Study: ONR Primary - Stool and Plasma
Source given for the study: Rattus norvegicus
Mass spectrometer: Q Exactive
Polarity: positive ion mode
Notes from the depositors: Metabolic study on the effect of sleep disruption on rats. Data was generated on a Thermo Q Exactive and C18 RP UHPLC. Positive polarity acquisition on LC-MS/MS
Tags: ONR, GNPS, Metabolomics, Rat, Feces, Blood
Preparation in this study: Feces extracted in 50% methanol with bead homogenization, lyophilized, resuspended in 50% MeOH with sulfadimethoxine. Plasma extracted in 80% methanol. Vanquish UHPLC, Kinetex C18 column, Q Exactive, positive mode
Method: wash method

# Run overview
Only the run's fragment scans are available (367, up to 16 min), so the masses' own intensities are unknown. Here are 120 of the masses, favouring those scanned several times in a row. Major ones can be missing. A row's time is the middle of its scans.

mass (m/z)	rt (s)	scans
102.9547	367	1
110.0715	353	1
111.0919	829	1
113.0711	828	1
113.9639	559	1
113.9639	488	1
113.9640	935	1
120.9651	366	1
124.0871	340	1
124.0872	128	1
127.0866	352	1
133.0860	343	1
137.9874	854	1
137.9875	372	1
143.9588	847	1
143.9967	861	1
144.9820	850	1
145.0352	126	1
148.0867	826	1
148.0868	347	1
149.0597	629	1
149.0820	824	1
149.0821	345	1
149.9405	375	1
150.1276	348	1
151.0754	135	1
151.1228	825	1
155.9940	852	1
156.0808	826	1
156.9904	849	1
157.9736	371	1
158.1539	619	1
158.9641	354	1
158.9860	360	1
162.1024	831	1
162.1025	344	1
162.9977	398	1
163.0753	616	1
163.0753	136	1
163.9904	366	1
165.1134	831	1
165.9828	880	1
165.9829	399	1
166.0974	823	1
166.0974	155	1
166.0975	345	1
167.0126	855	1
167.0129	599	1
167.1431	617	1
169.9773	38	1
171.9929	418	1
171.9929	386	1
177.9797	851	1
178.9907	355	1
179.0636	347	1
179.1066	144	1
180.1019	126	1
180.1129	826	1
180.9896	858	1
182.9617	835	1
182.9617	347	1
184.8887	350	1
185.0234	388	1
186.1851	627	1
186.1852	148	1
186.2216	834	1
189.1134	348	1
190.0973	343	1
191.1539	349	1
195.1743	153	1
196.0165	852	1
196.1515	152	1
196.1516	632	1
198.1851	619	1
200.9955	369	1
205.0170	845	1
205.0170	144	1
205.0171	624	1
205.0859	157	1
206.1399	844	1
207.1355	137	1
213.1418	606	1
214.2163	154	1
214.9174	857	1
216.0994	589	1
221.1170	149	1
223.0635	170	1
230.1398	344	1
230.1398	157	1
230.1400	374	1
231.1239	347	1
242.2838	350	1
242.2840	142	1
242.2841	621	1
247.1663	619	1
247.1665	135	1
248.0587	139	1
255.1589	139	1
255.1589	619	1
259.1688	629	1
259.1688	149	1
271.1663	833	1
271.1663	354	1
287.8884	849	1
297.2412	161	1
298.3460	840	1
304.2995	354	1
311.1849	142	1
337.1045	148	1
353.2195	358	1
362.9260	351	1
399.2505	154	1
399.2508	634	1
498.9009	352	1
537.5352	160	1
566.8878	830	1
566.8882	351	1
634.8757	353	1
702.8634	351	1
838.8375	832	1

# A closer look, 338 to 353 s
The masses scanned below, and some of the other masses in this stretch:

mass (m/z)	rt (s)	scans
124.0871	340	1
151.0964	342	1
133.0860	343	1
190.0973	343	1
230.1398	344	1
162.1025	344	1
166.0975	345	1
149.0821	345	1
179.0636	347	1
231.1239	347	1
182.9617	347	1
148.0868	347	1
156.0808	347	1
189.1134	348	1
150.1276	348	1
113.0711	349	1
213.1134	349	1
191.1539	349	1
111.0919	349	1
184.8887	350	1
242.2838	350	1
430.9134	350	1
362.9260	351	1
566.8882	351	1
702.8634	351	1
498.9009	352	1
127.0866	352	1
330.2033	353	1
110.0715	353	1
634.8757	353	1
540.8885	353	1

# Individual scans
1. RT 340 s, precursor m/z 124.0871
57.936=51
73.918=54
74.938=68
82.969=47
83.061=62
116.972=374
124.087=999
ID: Best ion formula, uncertain: C6H10N3+. A better scan would help confirm this.

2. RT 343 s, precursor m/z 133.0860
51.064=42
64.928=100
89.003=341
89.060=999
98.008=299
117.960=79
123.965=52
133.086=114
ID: [M+H]+ of C6H12O3, probably Paraldehyde, CC1OC(C)OC(C)O1.
Ranked candidates for C6H12O3 [M+H]+:
- Paraldehyde, CC1OC(C)OC(C)O1, p=71%
- 9-Crown-3, C1COCCOCCO1, p=8%
- none of these, p=21%
Peaks:
- 89.060 C4H9O2+ (C2H4O lost)
- 133.086 C6H13O3+ (precursor)

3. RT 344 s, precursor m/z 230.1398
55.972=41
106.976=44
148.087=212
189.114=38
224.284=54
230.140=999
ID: Best ion formula, uncertain: C12H16N5+.
Peaks:
- 148.087 C8H10N3+ (C4H6N2 lost)
- 189.114 C10H13N4+ (C2H3N lost)
- 230.140 C12H16N5+ (precursor)

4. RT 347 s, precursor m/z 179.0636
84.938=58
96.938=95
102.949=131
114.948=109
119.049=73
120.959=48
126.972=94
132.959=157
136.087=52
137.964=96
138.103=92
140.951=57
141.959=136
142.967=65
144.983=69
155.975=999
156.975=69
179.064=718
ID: Best ion formula, uncertain: C9H11N2S+. This spectrum alone may not be enough to confirm it. Much of the strong signal is not assigned to this ion.

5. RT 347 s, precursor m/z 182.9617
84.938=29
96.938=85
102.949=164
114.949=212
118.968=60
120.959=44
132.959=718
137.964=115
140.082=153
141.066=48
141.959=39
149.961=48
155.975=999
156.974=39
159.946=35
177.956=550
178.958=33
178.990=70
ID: Likely inorganic or metal-containing ion.

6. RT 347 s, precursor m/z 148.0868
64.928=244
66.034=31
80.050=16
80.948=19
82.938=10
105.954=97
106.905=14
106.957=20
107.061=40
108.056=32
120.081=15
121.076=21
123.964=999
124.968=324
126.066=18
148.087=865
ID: Best ion formula, uncertain: C8H10N3+. Much of the strong signal is not assigned to this ion.

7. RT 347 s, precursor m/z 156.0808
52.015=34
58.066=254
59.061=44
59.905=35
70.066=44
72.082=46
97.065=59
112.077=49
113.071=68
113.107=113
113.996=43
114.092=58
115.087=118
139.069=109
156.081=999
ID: Not annotated.

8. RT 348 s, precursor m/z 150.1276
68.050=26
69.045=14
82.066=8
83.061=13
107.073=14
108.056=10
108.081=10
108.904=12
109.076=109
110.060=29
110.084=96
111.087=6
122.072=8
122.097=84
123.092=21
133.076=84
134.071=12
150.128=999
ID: Ion formula C10H16N+; adduct and structure open.

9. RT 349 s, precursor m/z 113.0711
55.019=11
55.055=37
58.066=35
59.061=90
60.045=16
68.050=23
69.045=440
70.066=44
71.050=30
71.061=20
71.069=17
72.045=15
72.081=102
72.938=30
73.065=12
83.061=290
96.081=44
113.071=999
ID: Ion C5H9N2O+, likely [M+H]+ of C5H8N2O; structure open.
Peaks:
- 55.055 C4H7+ (CH2N2O lost)
- 58.066 C3H8N+ (C2HNO lost)
- 59.061 C2H7N2+ (C3H2O lost)
- 68.050 C4H6N+ (CH3NO lost)
- 69.045 C3H5N2+ (C2H4O lost)
- 70.066 C4H8N+ (HNCO lost)
- 71.061 C3H7N2+ (C2H2O lost)
- 83.061 C4H7N2+ (CH2O lost)
- 113.071 C5H9N2O+ (precursor)

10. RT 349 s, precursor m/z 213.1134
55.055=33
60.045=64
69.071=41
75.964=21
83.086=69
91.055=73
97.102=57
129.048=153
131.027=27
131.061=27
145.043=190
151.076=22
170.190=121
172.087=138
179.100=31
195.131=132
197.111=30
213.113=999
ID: Best ion formula, uncertain: C12H13N4+. Another ion of the same compound would help confirm this.

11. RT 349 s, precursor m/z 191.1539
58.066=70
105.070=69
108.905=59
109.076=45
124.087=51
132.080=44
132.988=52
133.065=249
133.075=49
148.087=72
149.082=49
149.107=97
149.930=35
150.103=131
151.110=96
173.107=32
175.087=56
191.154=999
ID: Ion formula C12H19N2+; adduct and structure open. Another ion of the same compound would help confirm this.

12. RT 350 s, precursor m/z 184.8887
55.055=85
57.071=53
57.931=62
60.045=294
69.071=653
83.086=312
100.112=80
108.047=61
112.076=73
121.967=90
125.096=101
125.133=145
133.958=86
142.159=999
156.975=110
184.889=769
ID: No annotation.

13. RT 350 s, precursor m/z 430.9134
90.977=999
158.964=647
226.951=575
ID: Likely salt cluster ion.

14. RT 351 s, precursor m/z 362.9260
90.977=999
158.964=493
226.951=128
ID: Likely salt cluster ion.

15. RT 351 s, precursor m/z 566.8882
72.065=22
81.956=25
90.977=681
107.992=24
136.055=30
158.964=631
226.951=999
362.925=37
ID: Likely salt cluster ion.

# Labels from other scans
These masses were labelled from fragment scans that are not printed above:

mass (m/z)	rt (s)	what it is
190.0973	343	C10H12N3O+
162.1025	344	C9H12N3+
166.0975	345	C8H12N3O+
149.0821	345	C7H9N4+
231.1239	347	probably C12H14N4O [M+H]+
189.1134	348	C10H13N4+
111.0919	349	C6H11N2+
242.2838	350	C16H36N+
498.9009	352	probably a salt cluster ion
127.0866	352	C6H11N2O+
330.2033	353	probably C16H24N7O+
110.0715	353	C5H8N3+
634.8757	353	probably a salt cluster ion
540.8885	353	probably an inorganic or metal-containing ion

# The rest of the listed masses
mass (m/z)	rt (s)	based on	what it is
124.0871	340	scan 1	tentatively C6H10N3+
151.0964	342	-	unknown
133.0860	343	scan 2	likely Paraldehyde, C6H12O3 [M+H]+
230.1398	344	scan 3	tentatively C12H16N5+
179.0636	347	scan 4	tentatively C9H11N2S+ (the spectrum may be mixed)
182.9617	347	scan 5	probably an inorganic or metal-containing ion
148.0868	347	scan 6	tentatively C8H10N3+ (the spectrum may be mixed)
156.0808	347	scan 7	unknown
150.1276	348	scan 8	probably C10H16N+
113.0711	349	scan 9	probably C5H8N2O [M+H]+
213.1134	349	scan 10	tentatively C12H13N4+
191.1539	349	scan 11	probably C12H19N2+
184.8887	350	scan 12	unknown
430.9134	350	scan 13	probably a salt cluster ion
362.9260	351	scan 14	probably a salt cluster ion
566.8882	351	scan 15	probably a salt cluster ion
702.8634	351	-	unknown